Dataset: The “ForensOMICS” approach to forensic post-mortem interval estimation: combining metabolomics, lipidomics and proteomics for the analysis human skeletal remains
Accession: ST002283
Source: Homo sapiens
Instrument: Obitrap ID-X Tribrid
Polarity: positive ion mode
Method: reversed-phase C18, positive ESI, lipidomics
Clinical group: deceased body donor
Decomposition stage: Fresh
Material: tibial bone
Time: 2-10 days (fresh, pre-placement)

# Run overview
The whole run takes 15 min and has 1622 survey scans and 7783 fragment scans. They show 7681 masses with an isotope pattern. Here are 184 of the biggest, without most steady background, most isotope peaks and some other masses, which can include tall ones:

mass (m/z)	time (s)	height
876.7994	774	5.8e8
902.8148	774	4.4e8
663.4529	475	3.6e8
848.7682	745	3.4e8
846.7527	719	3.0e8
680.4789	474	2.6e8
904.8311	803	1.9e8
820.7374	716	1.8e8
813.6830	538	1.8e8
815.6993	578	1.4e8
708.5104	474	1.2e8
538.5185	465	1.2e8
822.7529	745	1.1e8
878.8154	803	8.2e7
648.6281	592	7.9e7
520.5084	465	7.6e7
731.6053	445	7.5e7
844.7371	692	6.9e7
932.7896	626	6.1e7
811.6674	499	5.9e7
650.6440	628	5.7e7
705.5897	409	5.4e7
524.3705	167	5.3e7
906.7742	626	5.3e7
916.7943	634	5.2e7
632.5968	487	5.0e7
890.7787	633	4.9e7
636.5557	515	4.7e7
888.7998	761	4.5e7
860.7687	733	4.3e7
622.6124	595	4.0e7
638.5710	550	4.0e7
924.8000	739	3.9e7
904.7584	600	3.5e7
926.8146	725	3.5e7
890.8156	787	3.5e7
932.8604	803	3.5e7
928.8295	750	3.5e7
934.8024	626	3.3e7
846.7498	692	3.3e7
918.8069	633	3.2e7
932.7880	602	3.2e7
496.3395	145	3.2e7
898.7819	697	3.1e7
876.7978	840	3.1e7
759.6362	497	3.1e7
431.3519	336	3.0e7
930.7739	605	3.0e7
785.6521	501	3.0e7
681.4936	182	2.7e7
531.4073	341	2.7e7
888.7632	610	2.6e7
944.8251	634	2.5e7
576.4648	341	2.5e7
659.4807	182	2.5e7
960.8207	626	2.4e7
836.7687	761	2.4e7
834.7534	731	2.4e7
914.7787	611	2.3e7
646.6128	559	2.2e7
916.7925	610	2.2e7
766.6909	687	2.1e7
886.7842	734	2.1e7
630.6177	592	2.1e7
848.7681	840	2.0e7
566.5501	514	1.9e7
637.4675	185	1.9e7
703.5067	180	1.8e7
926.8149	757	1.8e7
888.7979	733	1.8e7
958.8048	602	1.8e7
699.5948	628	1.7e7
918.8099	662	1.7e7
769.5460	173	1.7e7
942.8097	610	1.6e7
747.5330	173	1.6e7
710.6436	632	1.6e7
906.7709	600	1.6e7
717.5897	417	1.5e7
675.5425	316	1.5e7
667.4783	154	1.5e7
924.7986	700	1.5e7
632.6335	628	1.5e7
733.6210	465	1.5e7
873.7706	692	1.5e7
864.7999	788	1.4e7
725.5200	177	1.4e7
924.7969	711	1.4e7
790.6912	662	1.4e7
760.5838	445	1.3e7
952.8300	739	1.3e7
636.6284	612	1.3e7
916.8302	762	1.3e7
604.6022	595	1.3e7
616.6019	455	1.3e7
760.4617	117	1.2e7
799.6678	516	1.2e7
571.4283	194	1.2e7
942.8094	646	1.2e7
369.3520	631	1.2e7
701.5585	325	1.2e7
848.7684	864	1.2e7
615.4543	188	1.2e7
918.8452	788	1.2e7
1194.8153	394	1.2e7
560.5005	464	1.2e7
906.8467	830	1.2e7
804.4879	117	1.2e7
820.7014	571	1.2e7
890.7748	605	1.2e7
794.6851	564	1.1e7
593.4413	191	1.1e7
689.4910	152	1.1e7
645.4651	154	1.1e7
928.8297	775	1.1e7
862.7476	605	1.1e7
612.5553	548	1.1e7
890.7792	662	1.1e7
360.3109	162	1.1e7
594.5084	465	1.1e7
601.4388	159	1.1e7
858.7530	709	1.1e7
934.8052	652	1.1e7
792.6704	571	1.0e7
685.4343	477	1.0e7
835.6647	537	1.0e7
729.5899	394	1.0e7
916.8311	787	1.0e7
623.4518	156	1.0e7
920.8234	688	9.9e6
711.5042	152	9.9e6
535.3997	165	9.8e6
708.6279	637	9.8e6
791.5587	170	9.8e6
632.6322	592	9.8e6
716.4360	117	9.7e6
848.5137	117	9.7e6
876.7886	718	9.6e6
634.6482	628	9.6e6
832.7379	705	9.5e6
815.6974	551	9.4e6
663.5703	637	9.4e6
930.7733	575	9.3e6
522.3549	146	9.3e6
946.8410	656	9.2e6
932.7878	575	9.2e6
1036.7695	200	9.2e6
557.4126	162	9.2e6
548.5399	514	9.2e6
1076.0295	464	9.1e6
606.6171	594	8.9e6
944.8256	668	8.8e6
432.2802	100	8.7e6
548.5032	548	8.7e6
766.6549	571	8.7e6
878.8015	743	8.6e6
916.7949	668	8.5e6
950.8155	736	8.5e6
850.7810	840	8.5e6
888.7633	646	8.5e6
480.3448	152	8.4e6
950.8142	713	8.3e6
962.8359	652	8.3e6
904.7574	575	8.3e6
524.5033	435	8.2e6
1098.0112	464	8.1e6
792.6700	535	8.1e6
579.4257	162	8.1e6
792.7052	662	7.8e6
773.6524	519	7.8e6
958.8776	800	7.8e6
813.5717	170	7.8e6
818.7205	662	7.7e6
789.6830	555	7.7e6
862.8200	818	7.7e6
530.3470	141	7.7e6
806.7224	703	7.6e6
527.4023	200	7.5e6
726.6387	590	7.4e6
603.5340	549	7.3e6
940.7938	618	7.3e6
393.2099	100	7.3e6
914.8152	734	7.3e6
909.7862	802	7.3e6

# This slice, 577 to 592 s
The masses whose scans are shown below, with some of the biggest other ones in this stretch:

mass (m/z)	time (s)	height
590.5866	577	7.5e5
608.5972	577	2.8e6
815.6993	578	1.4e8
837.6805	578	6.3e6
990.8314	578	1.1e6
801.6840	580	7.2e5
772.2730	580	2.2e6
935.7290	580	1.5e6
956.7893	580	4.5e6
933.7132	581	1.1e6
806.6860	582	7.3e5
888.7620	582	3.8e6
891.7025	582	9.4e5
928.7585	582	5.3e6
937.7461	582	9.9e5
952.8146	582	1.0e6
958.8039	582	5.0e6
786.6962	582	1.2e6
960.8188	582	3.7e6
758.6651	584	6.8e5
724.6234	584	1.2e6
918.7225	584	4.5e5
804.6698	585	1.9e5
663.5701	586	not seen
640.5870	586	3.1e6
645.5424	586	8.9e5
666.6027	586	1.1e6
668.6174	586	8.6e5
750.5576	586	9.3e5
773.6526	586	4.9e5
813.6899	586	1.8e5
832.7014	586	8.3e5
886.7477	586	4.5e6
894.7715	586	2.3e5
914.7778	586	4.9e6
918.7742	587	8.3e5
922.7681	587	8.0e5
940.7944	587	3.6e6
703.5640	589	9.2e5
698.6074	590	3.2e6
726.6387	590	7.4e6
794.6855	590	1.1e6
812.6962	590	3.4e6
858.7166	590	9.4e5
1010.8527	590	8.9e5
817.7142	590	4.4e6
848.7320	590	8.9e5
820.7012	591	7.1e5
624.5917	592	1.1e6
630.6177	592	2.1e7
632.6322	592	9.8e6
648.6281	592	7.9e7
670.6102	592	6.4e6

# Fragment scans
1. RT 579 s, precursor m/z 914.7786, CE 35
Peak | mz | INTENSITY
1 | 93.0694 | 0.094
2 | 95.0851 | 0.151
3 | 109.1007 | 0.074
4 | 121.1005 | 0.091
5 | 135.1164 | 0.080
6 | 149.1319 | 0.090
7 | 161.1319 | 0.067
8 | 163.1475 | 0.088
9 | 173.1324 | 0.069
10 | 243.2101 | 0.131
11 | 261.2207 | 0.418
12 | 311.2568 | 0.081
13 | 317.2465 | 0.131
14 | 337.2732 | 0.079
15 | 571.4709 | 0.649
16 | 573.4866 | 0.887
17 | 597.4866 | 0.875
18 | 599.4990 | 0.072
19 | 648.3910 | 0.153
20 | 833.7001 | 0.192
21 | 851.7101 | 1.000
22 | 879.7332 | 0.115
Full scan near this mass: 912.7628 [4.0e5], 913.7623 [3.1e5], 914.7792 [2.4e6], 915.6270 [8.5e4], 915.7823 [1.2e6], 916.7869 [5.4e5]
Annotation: C57H104NO7+; most likely C57H100O7 as [M+NH4]+. No structure assigned. Class: Glycerolipids.
Annotated peaks: 851.7101: C55H95O6+; 833.7001: C55H93O5+; 597.4866: C39H65O4+; 573.4866: C37H65O4+; 571.4709: C37H63O4+; 337.2732: C21H37O3+; 317.2465: C21H33O2+; 311.2568: C19H35O3+; 261.2207: C18H29O+; 243.2101: C18H27+; 173.1324: C13H17+; 163.1475: C12H19+; 161.1319: C12H17+; 149.1319: C11H17+; 135.1164: C10H15+; 121.1005: C9H13+; 109.1007: C8H13+; 95.0851: C7H11+; 93.0694: C7H9+

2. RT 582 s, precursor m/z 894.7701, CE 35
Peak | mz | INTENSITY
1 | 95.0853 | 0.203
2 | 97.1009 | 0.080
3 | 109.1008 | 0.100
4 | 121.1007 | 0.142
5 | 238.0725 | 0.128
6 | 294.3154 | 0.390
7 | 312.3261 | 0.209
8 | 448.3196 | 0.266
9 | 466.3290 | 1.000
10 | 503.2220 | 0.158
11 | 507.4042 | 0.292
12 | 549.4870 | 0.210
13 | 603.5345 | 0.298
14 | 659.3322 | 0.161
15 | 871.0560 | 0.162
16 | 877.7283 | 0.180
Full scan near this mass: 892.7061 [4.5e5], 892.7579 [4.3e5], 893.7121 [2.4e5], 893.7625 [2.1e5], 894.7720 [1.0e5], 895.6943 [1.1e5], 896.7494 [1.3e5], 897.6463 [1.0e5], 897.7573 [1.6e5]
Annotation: Ion formula probably C54H104NO8+. A better scan would help confirm this.
Annotated peaks: 603.5345: C39H71O4+; 549.4870: C35H65O4+; 507.4042: C31H55O5+; 466.3290: C30H44NO3+; 448.3196: C30H42NO2+; 312.3261: C20H42NO+; 294.3154: C20H40N+; 121.1007: C9H13+; 109.1008: C8H13+; 97.1009: C7H13+; 95.0853: C7H11+

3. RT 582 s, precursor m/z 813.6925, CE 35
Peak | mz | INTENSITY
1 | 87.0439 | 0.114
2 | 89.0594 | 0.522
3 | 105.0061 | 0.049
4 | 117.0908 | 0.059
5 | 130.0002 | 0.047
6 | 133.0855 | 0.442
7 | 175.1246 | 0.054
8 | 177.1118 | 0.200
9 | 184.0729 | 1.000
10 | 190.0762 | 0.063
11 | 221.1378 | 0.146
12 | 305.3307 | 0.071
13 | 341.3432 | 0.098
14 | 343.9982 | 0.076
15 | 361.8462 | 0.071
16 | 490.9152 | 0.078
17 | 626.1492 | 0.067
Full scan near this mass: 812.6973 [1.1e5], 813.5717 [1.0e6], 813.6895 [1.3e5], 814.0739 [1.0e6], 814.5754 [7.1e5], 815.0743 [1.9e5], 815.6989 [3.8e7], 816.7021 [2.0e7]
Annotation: Fragments with one fitting formula: 117.0908 C6H13O2+, 89.0594 C4H9O2+, 87.0439 C4H7O2+. No confident formula. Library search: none. The spectrum may be mixed.

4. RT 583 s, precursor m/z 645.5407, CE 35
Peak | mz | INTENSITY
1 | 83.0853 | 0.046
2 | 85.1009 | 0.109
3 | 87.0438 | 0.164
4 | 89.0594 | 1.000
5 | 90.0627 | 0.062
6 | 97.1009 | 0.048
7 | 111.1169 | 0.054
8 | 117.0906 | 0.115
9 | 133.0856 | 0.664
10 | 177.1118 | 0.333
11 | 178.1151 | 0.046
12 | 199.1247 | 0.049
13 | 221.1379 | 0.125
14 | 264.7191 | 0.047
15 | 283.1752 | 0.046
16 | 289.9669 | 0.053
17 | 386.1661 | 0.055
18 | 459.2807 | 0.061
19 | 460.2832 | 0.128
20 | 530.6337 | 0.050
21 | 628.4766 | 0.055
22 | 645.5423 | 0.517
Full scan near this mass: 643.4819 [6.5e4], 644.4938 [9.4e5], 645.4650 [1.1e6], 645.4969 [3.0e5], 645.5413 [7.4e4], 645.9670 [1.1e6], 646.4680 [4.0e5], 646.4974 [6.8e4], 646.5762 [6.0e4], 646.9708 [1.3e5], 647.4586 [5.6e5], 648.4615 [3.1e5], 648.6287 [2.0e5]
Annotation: Ion formula probably C39H74NaO5+. The spectrum may be mixed.
Annotated peaks: 645.5423: C39H74NaO5+ (precursor); 117.0906: C6H13O2+; 111.1169: C8H15+; 97.1009: C7H13+; 87.0438: C4H7O2+; 85.1009: C6H13+; 83.0853: C6H11+

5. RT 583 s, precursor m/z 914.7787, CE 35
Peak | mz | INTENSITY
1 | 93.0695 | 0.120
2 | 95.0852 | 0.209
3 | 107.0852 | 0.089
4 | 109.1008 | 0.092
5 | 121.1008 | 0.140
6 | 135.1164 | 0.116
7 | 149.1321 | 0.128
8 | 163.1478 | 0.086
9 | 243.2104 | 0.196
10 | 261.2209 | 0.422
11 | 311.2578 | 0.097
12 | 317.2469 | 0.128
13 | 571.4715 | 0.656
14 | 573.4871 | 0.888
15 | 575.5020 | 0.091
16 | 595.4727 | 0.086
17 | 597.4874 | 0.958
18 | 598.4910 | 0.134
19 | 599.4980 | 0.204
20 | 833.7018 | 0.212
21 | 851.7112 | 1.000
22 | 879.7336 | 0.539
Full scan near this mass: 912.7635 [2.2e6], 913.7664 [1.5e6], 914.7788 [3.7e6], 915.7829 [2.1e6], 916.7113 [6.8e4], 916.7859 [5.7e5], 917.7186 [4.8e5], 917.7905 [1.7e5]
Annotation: C57H104NO7+; most likely C57H100O7 as [M+NH4]+. No structure assigned. Class: Glycerolipids.
Annotated peaks: 851.7112: C55H95O6+; 833.7018: C55H93O5+; 597.4874: C39H65O4+; 575.5020: C37H67O4+; 573.4871: C37H65O4+; 571.4715: C37H63O4+; 317.2469: C21H33O2+; 311.2578: C19H35O3+; 261.2209: C18H29O+; 243.2104: C18H27+; 163.1478: C12H19+; 149.1321: C11H17+; 135.1164: C10H15+; 121.1008: C9H13+; 109.1008: C8H13+; 107.0852: C8H11+; 95.0852: C7H11+; 93.0695: C7H9+

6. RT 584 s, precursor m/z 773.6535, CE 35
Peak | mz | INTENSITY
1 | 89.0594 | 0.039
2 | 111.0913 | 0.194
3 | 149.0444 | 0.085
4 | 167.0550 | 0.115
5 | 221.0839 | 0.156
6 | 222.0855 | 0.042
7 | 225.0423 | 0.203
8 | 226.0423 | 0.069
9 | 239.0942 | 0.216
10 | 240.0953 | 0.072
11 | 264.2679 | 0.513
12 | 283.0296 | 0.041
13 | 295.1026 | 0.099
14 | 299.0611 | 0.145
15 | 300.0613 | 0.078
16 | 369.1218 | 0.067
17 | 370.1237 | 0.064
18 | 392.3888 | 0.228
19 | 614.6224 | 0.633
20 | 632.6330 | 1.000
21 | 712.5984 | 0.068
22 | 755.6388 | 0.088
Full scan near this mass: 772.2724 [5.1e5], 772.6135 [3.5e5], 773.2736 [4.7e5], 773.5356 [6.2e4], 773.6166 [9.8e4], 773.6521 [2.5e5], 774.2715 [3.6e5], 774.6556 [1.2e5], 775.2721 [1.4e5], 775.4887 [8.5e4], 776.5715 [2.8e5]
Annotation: Tentatively the lipid PE-Cer 42:1;O2 (C44H89N2O6P, [M+H]+). A better scan would help confirm this. The spectrum may be mixed.
Annotated peaks: 755.6388: C44H88N2O5P+ loss of H2O; 712.5984: C42H83NO5P+ loss of C2H7NO; 632.6330: C42H82NO2+; 614.6224: C42H80NO+; 392.3888: C26H50NO+; 264.2679: C18H34N+; 111.0913: C6H11N2+

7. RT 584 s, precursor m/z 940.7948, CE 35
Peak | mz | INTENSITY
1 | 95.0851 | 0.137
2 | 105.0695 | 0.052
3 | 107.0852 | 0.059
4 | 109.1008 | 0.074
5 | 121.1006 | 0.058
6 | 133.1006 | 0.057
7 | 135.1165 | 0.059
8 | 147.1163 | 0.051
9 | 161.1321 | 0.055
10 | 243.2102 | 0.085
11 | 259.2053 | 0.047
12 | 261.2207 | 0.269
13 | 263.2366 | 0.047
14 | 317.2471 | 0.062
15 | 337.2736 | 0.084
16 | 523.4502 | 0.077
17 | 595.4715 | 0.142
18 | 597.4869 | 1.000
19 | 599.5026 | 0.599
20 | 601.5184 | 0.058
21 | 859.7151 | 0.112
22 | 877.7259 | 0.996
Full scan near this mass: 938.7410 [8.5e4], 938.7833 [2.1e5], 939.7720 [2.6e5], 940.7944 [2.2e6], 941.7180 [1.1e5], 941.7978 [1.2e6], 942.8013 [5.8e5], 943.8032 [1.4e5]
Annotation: Ion formula probably C59H106NO7+.
Annotated peaks: 877.7259: C57H97O6+; 859.7151: C57H95O5+; 601.5184: C39H69O4+; 599.5026: C39H67O4+; 597.4869: C39H65O4+; 595.4715: C39H63O4+; 523.4502: C36H59O2+; 337.2736: C21H37O3+; 317.2471: C21H33O2+; 263.2366: C18H31O+; 261.2207: C18H29O+; 259.2053: C18H27O+; 243.2102: C18H27+; 161.1321: C12H17+; 147.1163: C11H15+; 135.1165: C10H15+; 121.1006: C9H13+; 109.1008: C8H13+; 107.0852: C8H11+; 105.0695: C8H9+; 95.0851: C7H11+

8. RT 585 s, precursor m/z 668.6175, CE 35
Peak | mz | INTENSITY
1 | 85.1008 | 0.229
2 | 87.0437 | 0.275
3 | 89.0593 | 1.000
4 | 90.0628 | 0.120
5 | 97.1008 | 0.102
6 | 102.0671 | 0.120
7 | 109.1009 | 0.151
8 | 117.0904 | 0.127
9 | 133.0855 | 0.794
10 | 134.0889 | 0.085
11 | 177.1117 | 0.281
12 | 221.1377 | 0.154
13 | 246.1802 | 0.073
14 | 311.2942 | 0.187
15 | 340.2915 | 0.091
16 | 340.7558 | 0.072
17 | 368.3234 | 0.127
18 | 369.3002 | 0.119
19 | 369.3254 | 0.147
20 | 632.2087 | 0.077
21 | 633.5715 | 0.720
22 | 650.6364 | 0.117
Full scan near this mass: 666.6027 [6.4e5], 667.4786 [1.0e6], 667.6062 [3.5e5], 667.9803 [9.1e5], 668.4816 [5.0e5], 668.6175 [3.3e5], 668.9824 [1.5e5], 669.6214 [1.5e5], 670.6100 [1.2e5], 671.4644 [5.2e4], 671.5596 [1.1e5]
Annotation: C41H82NO5+; most likely C41H78O5 as [M+NH4]+. No structure assigned. Class: Glycerolipids. The spectrum may be mixed.
Annotated peaks: 369.3002: C22H41O4+; 311.2942: C20H39O2+; 117.0904: C6H13O2+; 109.1009: C8H13+; 97.1008: C7H13+; 87.0437: C4H7O2+; 85.1008: C6H13+

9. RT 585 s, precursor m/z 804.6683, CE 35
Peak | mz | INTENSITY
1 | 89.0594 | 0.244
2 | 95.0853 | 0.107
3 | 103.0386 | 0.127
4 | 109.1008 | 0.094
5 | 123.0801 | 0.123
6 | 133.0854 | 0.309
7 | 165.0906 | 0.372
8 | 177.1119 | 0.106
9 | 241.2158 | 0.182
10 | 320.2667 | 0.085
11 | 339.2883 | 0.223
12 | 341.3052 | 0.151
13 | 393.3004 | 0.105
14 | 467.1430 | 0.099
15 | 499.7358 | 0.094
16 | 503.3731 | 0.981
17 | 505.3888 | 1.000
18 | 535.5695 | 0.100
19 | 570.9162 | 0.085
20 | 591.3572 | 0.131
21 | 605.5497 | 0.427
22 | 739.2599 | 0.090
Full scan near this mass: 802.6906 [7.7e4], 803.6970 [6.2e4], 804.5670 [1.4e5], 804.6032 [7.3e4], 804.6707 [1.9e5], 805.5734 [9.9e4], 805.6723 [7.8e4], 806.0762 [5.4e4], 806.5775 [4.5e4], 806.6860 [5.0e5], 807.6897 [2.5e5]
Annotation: Ion formula probably C49H90NO7+. The spectrum may be mixed.
Annotated peaks: 605.5497: C39H73O4+; 505.3888: C31H53O5+; 503.3731: C31H51O5+; 393.3004: C27H39NO+•; 341.3052: C21H41O3+; 339.2883: C21H39O3+; 241.2158: C15H29O2+; 165.0906: C10H13O2+; 123.0801: C8H11O+; 109.1008: C8H13+; 103.0386: C4H7O3+; 95.0853: C7H11+

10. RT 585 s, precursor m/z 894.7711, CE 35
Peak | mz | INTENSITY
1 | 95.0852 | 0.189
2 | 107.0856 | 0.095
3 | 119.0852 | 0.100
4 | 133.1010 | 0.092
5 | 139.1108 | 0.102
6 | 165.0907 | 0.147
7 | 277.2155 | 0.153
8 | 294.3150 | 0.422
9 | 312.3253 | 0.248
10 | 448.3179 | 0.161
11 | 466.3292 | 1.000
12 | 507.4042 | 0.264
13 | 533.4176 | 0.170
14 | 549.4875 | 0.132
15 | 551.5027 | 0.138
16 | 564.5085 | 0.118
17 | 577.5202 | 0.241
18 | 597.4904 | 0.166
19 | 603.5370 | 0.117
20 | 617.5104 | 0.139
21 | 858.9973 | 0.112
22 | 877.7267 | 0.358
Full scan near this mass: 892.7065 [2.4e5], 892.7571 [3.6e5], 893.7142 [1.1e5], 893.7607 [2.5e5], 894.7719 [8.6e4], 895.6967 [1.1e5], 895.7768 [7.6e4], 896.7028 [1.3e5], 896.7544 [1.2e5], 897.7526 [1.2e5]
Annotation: Ion formula probably C54H104NO8+. A better scan would help confirm this.
Annotated peaks: 551.5027: C35H67O4+; 549.4875: C35H65O4+; 507.4042: C31H55O5+; 466.3292: C30H44NO3+; 448.3179: C30H42NO2+; 312.3253: C20H42NO+; 294.3150: C20H40N+; 277.2155: C18H29O2+; 165.0907: C10H13O2+; 139.1108: C9H15O+; 119.0852: C9H11+; 107.0856: C8H11+; 95.0852: C7H11+

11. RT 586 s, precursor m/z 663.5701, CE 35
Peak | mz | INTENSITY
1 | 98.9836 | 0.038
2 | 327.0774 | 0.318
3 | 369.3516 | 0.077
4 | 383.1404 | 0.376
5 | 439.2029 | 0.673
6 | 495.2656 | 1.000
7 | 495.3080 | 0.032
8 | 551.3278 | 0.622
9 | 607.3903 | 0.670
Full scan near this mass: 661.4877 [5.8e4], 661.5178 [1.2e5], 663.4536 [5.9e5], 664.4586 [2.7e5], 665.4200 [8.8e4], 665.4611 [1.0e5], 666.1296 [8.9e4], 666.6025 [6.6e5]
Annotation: The ion is C45H75O3+. A better scan would help confirm this. Some main peaks are unassigned, so the spectrum may be mixed.

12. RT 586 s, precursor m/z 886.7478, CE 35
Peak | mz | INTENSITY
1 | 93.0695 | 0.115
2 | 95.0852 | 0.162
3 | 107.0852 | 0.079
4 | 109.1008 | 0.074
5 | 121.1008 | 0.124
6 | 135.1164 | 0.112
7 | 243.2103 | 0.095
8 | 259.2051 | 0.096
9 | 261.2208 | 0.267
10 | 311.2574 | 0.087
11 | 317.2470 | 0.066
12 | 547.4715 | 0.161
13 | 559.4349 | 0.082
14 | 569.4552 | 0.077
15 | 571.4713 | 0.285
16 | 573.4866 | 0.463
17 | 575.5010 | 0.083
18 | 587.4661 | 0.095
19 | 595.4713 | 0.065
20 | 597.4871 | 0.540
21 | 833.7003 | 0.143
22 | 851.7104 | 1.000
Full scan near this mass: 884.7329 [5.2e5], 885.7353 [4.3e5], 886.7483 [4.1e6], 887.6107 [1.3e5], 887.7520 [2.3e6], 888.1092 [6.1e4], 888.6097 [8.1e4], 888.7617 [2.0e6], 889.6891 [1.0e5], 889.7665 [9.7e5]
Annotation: C55H100NO7+; most likely C55H96O7 as [M+NH4]+. No structure assigned. Class: Glycerolipids.
Annotated peaks: 851.7104: C55H95O6+ loss of H2O + NH3; 833.7003: C55H93O5+ loss of 2 H2O + NH3; 597.4871: C39H65O4+; 587.4661: C37H63O5+; 575.5010: C37H67O4+; 573.4866: C37H65O4+; 571.4713: C37H63O4+; 569.4552: C37H61O4+; 559.4349: C35H59O5+; 547.4715: C35H63O4+; 317.2470: C21H33O2+; 311.2574: C19H35O3+; 261.2208: C18H29O+; 259.2051: C18H27O+; 243.2103: C18H27+; 135.1164: C10H15+; 121.1008: C9H13+; 109.1008: C8H13+; 107.0852: C8H11+; 95.0852: C7H11+; 93.0695: C7H9+

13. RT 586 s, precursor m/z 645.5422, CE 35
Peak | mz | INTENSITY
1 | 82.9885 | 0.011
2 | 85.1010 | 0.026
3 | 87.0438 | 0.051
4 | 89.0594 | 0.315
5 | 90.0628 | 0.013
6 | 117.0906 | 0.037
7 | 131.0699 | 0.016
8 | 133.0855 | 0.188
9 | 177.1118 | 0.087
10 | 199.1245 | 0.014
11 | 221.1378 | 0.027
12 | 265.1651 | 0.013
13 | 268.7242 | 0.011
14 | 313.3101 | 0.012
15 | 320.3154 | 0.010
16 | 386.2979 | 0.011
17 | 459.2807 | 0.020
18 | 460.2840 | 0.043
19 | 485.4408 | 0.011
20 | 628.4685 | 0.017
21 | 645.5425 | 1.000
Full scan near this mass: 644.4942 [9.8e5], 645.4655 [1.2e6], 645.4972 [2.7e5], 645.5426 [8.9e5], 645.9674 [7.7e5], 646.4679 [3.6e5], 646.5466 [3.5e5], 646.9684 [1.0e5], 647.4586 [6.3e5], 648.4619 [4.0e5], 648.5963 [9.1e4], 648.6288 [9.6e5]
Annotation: Ion formula probably C39H74NaO5+.
Annotated peaks: 645.5425: C39H74NaO5+ (precursor); 131.0699: C6H11O3+; 117.0906: C6H13O2+; 87.0438: C4H7O2+; 85.1010: C6H13+

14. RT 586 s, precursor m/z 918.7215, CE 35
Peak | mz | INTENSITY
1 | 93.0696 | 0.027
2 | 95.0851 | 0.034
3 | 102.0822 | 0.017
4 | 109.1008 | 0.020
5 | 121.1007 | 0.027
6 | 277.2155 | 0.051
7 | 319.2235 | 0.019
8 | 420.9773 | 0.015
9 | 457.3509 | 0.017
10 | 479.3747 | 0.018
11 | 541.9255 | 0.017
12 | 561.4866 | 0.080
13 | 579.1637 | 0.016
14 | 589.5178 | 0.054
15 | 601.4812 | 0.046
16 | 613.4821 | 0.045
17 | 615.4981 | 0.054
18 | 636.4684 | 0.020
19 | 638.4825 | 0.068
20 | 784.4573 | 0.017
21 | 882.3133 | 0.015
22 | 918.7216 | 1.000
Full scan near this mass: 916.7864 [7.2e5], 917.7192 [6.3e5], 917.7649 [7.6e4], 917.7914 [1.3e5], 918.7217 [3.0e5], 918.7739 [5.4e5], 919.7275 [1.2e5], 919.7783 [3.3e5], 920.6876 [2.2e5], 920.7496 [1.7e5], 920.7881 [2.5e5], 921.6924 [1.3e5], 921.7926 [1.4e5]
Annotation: Fragments with one fitting formula: 121.1007 C9H13+, 109.1008 C8H13+, 95.0851 C7H11+, 93.0696 C7H9+. No confident formula. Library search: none. The spectrum may be mixed.

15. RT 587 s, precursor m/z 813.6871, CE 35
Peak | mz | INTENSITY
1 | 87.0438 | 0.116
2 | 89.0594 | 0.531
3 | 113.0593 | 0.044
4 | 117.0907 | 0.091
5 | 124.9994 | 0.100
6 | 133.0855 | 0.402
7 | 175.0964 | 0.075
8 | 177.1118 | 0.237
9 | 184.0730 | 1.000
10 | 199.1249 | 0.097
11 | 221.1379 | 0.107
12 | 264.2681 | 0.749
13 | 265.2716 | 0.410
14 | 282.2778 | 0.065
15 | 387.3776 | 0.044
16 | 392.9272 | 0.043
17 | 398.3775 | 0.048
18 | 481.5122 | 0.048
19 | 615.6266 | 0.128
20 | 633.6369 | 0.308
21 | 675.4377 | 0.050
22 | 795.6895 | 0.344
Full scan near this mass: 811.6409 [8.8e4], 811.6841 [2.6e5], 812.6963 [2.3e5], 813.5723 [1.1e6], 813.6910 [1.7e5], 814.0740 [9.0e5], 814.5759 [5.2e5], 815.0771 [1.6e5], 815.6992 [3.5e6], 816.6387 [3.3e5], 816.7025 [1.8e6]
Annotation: Probably SM 42:2;O2, C47H93N2O6P, as [M+H]+. A better scan would help confirm this. The spectrum may be mixed.
Annotated peaks: 398.3775: C28H48N+; 282.2778: C18H36NO+; 264.2681: C18H34N+; 184.0730: C5H15NO4P+; 124.9994: C2H6O4P+; 117.0907: C6H13O2+; 113.0593: C6H9O2+; 87.0438: C4H7O2+

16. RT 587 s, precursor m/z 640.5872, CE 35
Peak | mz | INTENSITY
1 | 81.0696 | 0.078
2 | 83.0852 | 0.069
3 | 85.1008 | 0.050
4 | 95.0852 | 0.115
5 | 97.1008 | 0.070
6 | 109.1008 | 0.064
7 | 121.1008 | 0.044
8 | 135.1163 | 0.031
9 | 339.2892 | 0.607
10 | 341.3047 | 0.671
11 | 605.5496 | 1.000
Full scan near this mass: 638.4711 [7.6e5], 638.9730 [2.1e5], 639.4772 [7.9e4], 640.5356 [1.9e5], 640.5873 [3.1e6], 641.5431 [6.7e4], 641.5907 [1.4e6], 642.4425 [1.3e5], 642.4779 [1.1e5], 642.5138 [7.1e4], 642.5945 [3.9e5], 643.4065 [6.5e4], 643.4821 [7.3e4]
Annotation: [M+NH4]+ of DG 18:0_18:1, C39H74O5 (rule-based lipid annotation).
Annotated peaks: 605.5496: C39H73O4+ loss of H2O + NH3; 341.3047: C21H41O3+; 339.2892: C21H39O3+; 121.1008: C9H13+; 109.1008: C8H13+; 97.1008: C7H13+; 95.0852: C7H11+; 85.1008: C6H13+; 83.0852: C6H11+; 81.0696: C6H9+

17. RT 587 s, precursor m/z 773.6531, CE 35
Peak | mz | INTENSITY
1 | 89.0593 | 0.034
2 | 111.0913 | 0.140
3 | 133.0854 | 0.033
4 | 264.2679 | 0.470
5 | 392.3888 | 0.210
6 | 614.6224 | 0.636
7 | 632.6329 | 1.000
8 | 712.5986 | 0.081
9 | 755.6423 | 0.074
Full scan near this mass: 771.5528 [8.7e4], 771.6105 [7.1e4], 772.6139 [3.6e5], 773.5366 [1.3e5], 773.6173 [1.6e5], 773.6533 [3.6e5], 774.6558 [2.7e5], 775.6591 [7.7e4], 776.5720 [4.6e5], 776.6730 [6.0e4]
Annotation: Probably PE-Cer 42:1;O2, C44H89N2O6P, as [M+H]+.
Annotated peaks: 755.6423: C44H88N2O5P+ loss of H2O; 712.5986: C42H83NO5P+ loss of C2H7NO; 632.6329: C42H82NO2+; 614.6224: C42H80NO+; 392.3888: C26H50NO+; 264.2679: C18H34N+; 111.0913: C6H11N2+

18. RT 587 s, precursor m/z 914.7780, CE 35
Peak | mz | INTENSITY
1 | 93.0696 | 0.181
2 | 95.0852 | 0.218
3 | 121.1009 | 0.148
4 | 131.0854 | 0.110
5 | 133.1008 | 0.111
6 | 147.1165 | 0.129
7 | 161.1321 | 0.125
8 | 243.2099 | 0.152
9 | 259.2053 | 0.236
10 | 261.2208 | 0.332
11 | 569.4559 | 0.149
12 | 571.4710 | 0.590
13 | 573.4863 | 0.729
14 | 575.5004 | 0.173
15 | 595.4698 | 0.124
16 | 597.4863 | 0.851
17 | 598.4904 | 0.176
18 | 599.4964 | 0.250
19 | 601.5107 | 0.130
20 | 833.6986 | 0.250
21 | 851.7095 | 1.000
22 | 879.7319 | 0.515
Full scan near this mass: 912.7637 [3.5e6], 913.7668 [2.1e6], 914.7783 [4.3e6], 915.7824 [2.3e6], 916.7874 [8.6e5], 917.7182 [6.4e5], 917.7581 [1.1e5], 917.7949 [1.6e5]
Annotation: C57H104NO7+; most likely C57H100O7 as [M+NH4]+. No structure assigned. Class: Glycerolipids.
Annotated peaks: 851.7095: C55H95O6+; 833.6986: C55H93O5+; 597.4863: C39H65O4+; 575.5004: C37H67O4+; 573.4863: C37H65O4+; 571.4710: C37H63O4+; 569.4559: C37H61O4+; 261.2208: C18H29O+; 259.2053: C18H27O+; 243.2099: C18H27+; 161.1321: C12H17+; 147.1165: C11H15+; 131.0854: C10H11+; 121.1009: C9H13+; 95.0852: C7H11+; 93.0696: C7H9+

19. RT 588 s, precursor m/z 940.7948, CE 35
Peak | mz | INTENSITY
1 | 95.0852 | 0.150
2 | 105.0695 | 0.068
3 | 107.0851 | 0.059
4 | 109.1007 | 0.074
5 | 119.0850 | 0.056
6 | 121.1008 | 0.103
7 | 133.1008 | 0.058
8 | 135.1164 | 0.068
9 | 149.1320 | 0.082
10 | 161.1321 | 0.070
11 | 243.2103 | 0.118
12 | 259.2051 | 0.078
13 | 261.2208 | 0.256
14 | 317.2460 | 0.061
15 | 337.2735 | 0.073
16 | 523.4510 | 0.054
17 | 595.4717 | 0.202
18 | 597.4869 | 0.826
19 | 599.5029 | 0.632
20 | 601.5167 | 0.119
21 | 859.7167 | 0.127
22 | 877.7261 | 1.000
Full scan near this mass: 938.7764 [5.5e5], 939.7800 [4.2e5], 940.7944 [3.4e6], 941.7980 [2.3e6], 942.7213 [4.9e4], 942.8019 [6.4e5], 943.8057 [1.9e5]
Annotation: Ion formula probably C59H106NO7+.
Annotated peaks: 877.7261: C57H97O6+; 859.7167: C57H95O5+; 601.5167: C39H69O4+; 599.5029: C39H67O4+; 597.4869: C39H65O4+; 595.4717: C39H63O4+; 523.4510: C36H59O2+; 337.2735: C21H37O3+; 317.2460: C21H33O2+; 261.2208: C18H29O+; 259.2051: C18H27O+; 243.2103: C18H27+; 161.1321: C12H17+; 149.1320: C11H17+; 135.1164: C10H15+; 121.1008: C9H13+; 119.0850: C9H11+; 109.1007: C8H13+; 107.0851: C8H11+; 105.0695: C8H9+; 95.0852: C7H11+

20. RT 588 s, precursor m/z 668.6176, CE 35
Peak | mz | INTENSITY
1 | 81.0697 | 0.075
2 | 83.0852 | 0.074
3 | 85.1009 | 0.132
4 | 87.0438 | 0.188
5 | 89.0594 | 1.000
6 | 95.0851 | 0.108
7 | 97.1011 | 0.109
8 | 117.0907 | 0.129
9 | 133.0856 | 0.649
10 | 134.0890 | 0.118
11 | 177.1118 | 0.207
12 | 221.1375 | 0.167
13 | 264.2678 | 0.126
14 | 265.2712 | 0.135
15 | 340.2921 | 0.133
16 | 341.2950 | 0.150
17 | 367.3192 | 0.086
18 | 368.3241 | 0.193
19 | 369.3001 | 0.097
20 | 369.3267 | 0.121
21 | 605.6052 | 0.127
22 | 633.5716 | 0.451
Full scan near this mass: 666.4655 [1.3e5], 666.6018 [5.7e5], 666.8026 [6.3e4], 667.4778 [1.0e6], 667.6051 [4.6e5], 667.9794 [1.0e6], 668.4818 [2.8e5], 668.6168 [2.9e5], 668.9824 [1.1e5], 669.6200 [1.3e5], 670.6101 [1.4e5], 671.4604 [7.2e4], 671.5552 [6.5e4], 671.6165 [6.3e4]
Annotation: C41H82NO5+; most likely C41H78O5 as [M+NH4]+. No structure assigned. The spectrum may be mixed.
Annotated peaks: 369.3001: C22H41O4+; 367.3192: C23H43O3+; 264.2678: C18H34N+; 117.0907: C6H13O2+; 97.1011: C7H13+; 95.0851: C7H11+; 87.0438: C4H7O2+; 85.1009: C6H13+; 83.0852: C6H11+; 81.0697: C6H9+

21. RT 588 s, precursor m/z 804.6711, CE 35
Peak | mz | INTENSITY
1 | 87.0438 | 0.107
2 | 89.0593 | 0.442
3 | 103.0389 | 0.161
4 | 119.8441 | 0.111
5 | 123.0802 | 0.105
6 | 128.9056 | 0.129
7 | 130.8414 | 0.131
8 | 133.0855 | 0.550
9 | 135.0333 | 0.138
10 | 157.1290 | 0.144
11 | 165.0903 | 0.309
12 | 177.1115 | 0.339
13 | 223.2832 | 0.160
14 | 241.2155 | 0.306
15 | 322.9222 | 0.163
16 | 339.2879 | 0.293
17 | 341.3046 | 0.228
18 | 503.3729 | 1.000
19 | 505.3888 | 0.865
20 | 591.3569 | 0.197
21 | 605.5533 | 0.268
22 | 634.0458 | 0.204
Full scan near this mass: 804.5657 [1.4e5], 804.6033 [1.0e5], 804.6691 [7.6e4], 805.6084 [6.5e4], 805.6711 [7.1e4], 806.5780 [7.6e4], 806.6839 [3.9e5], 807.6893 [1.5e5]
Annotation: Ion formula probably C49H90NO7+. The spectrum may be mixed.
Annotated peaks: 505.3888: C31H53O5+; 503.3729: C31H51O5+; 341.3046: C21H41O3+; 339.2879: C21H39O3+; 241.2155: C15H29O2+; 165.0903: C10H13O2+; 123.0802: C8H11O+; 103.0389: C4H7O3+; 87.0438: C4H7O2+

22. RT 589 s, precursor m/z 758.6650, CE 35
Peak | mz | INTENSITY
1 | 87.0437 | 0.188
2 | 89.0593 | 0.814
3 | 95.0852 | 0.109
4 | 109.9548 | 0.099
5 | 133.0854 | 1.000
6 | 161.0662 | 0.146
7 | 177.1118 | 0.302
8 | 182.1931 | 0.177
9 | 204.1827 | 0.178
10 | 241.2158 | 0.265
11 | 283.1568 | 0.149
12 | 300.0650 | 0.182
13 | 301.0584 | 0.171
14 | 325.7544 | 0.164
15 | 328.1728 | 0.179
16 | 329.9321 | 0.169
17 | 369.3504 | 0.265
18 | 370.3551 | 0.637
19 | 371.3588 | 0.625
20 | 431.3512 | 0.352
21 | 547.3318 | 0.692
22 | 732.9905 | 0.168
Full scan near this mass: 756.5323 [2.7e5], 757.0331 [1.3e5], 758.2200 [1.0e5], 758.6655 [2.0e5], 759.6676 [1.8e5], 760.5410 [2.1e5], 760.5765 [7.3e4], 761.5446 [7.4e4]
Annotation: Ion formula probably C48H88NO5+.

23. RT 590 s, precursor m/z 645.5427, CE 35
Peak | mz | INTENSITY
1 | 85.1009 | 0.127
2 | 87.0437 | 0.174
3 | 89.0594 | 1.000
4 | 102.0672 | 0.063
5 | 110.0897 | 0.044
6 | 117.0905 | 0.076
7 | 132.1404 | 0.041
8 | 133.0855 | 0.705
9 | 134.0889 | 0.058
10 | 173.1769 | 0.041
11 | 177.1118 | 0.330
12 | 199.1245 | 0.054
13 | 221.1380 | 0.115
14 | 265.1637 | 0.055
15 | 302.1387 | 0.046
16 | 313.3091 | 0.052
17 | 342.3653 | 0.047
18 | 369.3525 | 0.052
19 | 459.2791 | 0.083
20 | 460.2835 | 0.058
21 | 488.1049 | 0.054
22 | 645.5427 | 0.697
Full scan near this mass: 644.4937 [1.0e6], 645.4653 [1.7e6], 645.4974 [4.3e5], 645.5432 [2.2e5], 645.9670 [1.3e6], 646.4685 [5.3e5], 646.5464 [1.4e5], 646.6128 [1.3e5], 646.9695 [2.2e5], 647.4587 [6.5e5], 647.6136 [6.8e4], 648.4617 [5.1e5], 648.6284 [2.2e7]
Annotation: Comes out with scan 16, and the two masses fit one molecule, C39H74O5, as [M+NH4]+ there and [M+Na]+ here. The ion is then C39H74NaO5+.
Annotated peaks: 645.5427: C39H74NaO5+ (precursor); 313.3091: C20H41O2+; 117.0905: C6H13O2+; 87.0437: C4H7O2+; 85.1009: C6H13+

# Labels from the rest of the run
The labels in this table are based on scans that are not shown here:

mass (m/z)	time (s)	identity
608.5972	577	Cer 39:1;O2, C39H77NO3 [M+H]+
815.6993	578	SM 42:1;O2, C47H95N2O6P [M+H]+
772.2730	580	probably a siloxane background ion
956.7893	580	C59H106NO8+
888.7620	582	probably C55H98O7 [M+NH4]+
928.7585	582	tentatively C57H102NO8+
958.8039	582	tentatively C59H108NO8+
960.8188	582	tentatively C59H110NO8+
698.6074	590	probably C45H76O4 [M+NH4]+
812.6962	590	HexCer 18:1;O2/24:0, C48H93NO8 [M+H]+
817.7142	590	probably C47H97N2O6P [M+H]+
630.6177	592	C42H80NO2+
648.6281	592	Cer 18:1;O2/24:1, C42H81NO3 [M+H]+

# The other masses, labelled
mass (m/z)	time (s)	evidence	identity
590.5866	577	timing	probably [M+H-H2O]+ of the molecule that gives 608.5972 (Cer 39:1;O2)
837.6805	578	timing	probably [M+Na]+ of the molecule that gives 815.6993 (SM 42:1;O2)
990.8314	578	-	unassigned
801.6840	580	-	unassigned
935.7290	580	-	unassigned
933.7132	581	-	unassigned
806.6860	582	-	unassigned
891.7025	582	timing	probably [M+Na]+ of the molecule that gives 886.7477 (C55H96O7)
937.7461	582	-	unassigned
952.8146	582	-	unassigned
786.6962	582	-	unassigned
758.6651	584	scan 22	tentatively C48H88NO5+
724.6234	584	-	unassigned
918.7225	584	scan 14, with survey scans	probably an isotope peak of 917.7183
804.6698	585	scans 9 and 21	tentatively C49H90NO7+ (the spectrum may be mixed)
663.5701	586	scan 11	probably C45H75O3+ (the spectrum may be mixed) (not in the survey scan, so doubtful)
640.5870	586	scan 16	DG 18:0_18:1, C39H74O5 [M+NH4]+
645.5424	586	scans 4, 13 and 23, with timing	probably [M+Na]+ of the molecule that gives 640.5870 (DG 18:0_18:1)
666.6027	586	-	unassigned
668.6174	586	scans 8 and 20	probably C41H78O5 [M+NH4]+ (the spectrum may be mixed)
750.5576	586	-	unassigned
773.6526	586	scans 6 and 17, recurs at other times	likely PE-Cer 42:1;O2, C44H89N2O6P [M+H]+ (perhaps background, or a peak's tail)
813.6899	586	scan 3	unassigned
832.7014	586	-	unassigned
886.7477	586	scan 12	probably C55H96O7 [M+NH4]+
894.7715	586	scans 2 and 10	tentatively C54H104NO8+
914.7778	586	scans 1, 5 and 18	probably C57H100O7 [M+NH4]+
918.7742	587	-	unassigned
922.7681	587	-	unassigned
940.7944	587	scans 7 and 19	tentatively C59H106NO7+
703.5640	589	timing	probably [M+Na]+ of the molecule that gives 698.6074 (C45H76O4)
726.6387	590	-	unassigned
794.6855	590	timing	probably [M+H-H2O]+ of the molecule that gives 812.6962 (HexCer 18:1;O2/24:0)
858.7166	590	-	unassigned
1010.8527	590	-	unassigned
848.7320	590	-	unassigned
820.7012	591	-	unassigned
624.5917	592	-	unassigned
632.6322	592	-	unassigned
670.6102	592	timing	probably [M+Na]+ of the molecule that gives 648.6281 (Cer 18:1;O2/24:1)

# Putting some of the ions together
- At 577 s, 2 masses probably come from one molecule, Cer 39:1;O2 (C39H77NO3): 608.5972 [M+H]+ and 590.5866 [M+H-H2O]+.
- At 578 s, 2 masses probably come from one molecule, SM 42:1;O2 (C47H95N2O6P): 815.6993 [M+H]+ and 837.6805 [M+Na]+.
- At 586 s, 2 masses probably come from one molecule, DG 18:0_18:1 (C39H74O5): 640.5870 [M+NH4]+ and 645.5424 [M+Na]+.
- At 586 s, 2 masses probably come from one molecule, C55H96O7: 886.7477 [M+NH4]+ and 891.7025 [M+Na]+.
- At 590 s, 2 masses probably come from one molecule, HexCer 18:1;O2/24:0 (C48H93NO8): 812.6962 [M+H]+ and 794.6855 [M+H-H2O]+.
- At 590 s, 2 masses probably come from one molecule, C45H76O4: 698.6074 [M+NH4]+ and 703.5640 [M+Na]+.
- At 592 s, 2 masses probably come from one molecule, Cer 18:1;O2/24:1 (C42H81NO3): 648.6281 [M+H]+ and 670.6102 [M+Na]+.